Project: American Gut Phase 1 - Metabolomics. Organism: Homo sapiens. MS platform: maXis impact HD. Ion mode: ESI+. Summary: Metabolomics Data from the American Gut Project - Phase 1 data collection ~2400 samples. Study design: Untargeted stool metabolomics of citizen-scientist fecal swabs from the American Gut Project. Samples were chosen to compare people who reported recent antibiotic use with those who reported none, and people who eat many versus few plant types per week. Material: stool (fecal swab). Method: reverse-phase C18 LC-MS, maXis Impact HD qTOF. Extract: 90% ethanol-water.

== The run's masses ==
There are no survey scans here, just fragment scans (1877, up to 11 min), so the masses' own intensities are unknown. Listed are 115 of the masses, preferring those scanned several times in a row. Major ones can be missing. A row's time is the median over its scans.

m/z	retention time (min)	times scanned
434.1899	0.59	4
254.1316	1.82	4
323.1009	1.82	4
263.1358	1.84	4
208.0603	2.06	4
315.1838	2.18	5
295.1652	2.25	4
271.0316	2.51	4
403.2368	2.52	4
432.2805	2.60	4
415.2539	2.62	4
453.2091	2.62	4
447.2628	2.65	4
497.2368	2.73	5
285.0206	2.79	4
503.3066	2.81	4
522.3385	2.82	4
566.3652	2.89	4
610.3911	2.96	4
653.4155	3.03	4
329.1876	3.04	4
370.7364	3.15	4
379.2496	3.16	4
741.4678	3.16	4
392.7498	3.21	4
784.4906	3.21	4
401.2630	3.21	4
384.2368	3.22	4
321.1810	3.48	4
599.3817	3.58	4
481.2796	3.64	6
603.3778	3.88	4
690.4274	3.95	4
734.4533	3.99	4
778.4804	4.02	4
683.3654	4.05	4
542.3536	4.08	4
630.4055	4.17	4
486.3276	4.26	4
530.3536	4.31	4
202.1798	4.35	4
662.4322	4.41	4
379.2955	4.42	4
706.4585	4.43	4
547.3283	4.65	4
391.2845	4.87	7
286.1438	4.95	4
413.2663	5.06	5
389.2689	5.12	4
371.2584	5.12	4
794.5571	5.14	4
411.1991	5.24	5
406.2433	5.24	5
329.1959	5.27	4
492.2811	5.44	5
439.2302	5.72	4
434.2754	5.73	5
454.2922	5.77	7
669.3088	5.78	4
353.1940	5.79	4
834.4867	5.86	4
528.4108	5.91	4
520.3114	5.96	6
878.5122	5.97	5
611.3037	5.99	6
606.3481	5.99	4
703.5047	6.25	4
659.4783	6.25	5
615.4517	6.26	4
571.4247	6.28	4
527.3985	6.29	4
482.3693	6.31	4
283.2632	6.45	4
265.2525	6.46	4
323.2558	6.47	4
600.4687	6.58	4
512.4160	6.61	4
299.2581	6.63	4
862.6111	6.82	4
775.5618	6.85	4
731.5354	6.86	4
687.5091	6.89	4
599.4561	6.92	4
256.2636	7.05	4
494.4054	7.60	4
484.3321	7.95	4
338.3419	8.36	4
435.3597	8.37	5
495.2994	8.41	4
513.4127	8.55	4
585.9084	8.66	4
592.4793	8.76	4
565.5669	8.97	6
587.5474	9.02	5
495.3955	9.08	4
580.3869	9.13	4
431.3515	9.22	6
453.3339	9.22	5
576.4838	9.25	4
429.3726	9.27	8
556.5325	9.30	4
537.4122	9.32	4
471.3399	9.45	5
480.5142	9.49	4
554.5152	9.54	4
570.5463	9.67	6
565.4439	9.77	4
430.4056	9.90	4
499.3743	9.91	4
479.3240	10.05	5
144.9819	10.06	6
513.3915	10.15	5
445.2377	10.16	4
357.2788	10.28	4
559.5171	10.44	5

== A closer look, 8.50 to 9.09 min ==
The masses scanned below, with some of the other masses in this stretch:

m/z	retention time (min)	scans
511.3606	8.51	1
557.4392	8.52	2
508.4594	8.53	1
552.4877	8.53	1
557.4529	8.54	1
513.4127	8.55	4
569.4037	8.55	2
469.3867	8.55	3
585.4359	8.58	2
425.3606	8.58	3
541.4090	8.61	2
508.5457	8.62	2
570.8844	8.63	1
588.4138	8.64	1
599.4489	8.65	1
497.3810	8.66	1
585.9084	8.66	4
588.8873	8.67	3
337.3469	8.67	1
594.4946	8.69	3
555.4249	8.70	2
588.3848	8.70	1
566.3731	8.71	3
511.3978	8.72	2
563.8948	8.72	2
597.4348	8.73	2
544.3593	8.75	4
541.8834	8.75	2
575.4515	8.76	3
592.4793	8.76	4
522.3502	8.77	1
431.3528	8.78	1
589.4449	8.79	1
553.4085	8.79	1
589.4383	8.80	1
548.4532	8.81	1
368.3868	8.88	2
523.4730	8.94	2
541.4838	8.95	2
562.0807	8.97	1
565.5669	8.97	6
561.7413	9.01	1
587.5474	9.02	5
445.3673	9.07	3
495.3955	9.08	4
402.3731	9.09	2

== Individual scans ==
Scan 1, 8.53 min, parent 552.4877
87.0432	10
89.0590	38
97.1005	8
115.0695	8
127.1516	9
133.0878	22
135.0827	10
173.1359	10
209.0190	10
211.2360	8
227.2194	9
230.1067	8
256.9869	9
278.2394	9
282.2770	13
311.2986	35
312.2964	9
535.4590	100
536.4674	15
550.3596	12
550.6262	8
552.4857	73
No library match. No formula scored well. Precursor loses NH3 to 535.4590. Fragments with one fitting formula: 97.1005 C7H13+, 89.0590 C4H9O2+, 87.0432 C4H7O2+.

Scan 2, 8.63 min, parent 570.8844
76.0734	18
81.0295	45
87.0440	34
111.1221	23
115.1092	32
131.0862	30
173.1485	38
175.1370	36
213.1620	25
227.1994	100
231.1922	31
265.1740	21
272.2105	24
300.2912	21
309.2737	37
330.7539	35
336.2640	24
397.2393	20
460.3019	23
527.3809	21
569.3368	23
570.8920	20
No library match. No formula scored well. Fragments with one fitting formula: 131.0862 C10H11+, 87.0440 C4H7O2+.

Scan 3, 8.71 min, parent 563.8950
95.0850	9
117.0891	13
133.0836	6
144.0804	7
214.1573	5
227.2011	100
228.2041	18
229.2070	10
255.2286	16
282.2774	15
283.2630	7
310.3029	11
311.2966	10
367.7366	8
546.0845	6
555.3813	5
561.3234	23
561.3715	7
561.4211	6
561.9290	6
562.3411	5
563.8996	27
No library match. No formula scored well. Fragments with one fitting formula: 144.0804 C10H10N+, 95.0850 C7H11+.

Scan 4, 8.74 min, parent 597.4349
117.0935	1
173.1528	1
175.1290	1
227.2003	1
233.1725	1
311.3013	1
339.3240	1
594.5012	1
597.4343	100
Best ion formula, uncertain: C32H62NaO8+. Another ion of the same compound would help confirm this.

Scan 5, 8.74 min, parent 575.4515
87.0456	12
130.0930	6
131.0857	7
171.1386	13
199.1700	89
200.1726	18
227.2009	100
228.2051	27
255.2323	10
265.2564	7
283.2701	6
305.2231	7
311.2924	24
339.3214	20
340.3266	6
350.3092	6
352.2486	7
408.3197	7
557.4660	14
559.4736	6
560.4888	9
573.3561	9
Best ion formula, uncertain: C32H63O8+. A better scan would help confirm this. Confidence 0.79.

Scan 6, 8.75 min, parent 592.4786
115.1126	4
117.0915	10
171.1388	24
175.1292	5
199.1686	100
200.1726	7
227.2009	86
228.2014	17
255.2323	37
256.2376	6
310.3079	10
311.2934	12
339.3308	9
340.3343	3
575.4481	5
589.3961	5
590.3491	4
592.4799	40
Best ion formula, uncertain: C32H66NO8+. Another ion of the same compound would help confirm this. Confidence 0.70.

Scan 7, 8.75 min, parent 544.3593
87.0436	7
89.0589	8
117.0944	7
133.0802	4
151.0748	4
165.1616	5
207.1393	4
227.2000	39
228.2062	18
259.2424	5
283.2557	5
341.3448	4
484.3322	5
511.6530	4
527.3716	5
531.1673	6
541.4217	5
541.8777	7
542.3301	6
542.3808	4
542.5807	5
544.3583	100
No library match. No formula scored well. Fragments with one fitting formula: 89.0589 C4H9O2+, 87.0436 C4H7O2+.

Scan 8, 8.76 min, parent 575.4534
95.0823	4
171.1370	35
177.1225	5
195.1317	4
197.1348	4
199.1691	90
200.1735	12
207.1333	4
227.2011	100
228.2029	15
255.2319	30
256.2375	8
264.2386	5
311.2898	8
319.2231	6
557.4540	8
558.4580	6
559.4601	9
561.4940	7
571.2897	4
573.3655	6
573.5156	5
Best ion formula, uncertain: C32H63O8+. A better scan would help confirm this. Confidence 0.79.

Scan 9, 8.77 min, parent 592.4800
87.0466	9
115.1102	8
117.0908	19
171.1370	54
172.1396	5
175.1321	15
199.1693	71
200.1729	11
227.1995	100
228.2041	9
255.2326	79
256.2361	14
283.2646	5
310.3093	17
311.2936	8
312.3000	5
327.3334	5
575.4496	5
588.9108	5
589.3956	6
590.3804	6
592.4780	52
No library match. Formula candidates: C32H66NO8+, score 0.50. Under C32H66NO8+: fragments: 255.2326 C16H31O2+, 227.1995 C14H27O2+, 199.1693 C12H23O2+, 171.1370 C10H19O2+.

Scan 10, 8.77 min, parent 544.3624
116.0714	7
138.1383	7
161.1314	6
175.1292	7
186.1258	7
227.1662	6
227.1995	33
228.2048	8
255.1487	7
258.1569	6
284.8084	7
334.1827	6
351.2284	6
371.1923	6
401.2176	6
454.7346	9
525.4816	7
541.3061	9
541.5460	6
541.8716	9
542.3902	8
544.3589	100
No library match. No formula scored well. Fragments with one fitting formula: 161.1314 C12H17+, 116.0714 C5H10NO2+.

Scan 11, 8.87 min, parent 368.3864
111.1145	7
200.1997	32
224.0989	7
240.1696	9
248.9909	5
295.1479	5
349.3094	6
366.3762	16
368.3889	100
Best ion formula, uncertain: C24H50NO+. A better scan would help confirm this.

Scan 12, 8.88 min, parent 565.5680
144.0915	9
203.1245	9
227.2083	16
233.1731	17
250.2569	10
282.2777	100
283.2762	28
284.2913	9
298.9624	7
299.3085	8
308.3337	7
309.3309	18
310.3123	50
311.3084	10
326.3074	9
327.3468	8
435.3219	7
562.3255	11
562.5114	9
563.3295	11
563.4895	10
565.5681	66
Best ion formula, uncertain: C36H73N2O2+.

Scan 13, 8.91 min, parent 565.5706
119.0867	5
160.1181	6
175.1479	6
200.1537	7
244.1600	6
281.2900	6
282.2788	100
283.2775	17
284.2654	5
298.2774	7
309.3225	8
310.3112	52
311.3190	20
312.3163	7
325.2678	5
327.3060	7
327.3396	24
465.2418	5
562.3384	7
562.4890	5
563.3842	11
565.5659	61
[M+H]+ of C36H72N2O2; a weak lead is N-[2-(hexadecanoylamino)ethyl]octadecanamide, CCCCCCCCCCCCCCCCCC(=O)NCCNC(=O)CCCCCCCCCCCCCCC or something close to it. A better scan would help confirm this. Confidence 0.61.

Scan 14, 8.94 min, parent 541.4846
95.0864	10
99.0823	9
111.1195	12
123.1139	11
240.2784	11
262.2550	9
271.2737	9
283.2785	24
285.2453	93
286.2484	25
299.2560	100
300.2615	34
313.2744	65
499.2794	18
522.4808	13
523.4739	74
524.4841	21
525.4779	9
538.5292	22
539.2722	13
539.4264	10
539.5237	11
Fragment formulas: 523.4739 C33H63O4+, 313.2744 C19H37O3+, 299.2560 C18H35O3+. Likely formula C33H64O5 ([M+H]+, ion C33H65O5+).

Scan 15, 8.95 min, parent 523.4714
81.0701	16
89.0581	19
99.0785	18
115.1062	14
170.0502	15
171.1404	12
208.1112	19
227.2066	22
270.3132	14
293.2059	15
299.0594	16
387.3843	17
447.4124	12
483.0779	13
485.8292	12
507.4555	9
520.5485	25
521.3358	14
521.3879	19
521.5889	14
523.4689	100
Best ion formula, uncertain: C33H63O4+. Another ion of the same compound would help confirm this.

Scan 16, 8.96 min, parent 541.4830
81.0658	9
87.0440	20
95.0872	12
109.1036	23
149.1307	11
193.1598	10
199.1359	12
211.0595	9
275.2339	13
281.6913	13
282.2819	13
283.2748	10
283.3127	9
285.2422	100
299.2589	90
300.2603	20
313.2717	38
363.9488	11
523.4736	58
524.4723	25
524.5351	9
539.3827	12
Assigned product ions: 523.4736 C33H63O4+, 299.2589 C18H35O3+, 285.2422 C17H33O3+. Likely formula C33H64O5 ([M+H]+, ion C33H65O5+). Confidence 0.80.

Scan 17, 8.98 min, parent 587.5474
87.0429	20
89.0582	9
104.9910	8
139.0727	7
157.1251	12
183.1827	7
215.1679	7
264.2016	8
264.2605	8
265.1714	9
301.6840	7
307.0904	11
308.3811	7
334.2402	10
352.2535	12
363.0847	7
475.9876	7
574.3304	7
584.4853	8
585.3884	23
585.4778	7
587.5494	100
Comes out with scan 13, and the two masses fit one molecule, C36H72N2O2, as [M+H]+ there and [M+Na]+ here. The ion is then C36H72N2NaO2+.

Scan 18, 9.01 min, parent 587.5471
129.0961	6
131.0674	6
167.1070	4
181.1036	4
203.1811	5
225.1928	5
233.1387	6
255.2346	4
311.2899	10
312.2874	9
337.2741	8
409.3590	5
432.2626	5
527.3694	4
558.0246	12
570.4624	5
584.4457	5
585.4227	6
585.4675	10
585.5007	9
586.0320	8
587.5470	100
Comes out with scan 13, and the two masses fit one molecule, C36H72N2O2, as [M+H]+ there and [M+Na]+ here. The ion is then C36H72N2NaO2+.

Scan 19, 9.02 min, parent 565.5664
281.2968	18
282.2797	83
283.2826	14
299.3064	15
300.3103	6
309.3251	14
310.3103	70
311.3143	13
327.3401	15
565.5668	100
[M+H]+ of C36H72N2O2; probably N-[2-(hexadecanoylamino)ethyl]octadecanamide, CCCCCCCCCCCCCCCCCC(=O)NCCNC(=O)CCCCCCCCCCCCCCC or a near isomer. A better scan would help confirm this. Confidence 0.74.

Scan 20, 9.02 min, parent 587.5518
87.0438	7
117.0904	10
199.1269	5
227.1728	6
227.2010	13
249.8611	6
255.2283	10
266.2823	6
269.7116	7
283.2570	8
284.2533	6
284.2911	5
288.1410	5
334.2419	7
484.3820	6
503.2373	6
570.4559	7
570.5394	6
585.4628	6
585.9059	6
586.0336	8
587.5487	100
Elutes with scan 19, and together they fit one molecule, C36H72N2O2, as [M+H]+ there and [M+Na]+ here. So this ion is probably C36H72N2NaO2+.

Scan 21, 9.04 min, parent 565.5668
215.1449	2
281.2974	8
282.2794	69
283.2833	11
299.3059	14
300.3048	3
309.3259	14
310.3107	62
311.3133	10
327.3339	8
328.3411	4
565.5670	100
[M+H]+ of C36H72N2O2; probably N-[2-(hexadecanoylamino)ethyl]octadecanamide, CCCCCCCCCCCCCCCCCC(=O)NCCNC(=O)CCCCCCCCCCCCCCC or a near isomer. Confidence 0.73. Class: Fatty Acyls.

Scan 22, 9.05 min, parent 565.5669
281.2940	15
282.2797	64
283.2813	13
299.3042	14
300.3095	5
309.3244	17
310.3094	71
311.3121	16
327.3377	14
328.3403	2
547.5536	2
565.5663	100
Fragments: 310.3094 C20H40NO+, 309.3244 C20H41N2+, 282.2797 C18H36NO+. [M+H]+ of C36H72N2O2; probably N-[2-(hexadecanoylamino)ethyl]octadecanamide, CCCCCCCCCCCCCCCCCC(=O)NCCNC(=O)CCCCCCCCCCCCCCC or a near isomer. Confidence 0.73.

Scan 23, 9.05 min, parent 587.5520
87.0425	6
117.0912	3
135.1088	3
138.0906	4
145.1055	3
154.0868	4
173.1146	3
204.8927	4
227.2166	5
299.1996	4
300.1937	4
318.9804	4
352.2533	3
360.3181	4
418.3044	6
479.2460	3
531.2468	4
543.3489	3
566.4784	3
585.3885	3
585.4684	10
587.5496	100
Elutes with scan 19, and the two masses fit one molecule, C36H72N2O2, as [M+H]+ there and [M+Na]+ here. The ion is then C36H72N2NaO2+.

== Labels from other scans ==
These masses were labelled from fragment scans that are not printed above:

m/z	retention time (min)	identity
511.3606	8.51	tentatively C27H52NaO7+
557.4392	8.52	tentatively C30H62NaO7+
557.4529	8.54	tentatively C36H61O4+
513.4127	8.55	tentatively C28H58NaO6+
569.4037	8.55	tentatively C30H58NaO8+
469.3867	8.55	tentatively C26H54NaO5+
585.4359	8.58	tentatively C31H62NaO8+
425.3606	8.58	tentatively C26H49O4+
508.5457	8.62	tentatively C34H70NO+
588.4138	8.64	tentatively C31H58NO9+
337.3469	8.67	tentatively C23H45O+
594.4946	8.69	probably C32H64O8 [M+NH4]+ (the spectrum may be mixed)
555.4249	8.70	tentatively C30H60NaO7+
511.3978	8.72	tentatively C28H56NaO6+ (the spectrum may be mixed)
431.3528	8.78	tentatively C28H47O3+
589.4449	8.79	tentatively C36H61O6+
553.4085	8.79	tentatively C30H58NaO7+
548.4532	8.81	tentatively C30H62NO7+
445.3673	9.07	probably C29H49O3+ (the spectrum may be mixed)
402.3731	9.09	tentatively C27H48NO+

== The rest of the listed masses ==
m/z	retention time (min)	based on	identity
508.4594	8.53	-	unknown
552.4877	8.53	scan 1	unknown
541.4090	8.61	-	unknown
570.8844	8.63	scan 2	unknown
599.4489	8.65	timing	probably [M+Na]+ of the molecule that gives 594.4946 (C32H64O8)
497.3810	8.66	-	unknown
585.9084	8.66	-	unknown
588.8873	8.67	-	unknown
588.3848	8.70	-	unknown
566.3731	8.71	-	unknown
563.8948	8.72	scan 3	unknown
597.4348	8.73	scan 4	tentatively C32H62NaO8+
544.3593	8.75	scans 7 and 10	unknown
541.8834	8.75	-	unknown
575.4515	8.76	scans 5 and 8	tentatively C32H63O8+
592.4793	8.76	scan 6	tentatively C32H66NO8+
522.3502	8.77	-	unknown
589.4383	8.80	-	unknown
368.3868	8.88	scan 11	tentatively C24H50NO+
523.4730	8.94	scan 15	tentatively C33H63O4+
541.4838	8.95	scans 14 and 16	probably C33H64O5 [M+H]+
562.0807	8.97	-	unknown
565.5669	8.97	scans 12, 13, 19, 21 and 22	likely N-[2-(hexadecanoylamino)ethyl]octadecanamide or an isomer, C36H72N2O2 [M+H]+, usually a lab contaminant
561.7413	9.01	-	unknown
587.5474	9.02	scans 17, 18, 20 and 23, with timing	probably [M+Na]+ of the molecule that gives 565.5669 (likely N-[2-(hexadecanoylamino)ethyl]octadecanamide or an isomer), usually a lab contaminant
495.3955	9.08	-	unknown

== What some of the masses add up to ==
- At 8.69 min, 2 masses probably come from one molecule, C32H64O8: 594.4946 [M+NH4]+ and 599.4489 [M+Na]+.
- At 8.97 min, 2 masses probably come from one molecule, likely N-[2-(hexadecanoylamino)ethyl]octadecanamide or an isomer (C36H72N2O2), usually a lab contaminant: 565.5669 [M+H]+ and 587.5474 [M+Na]+.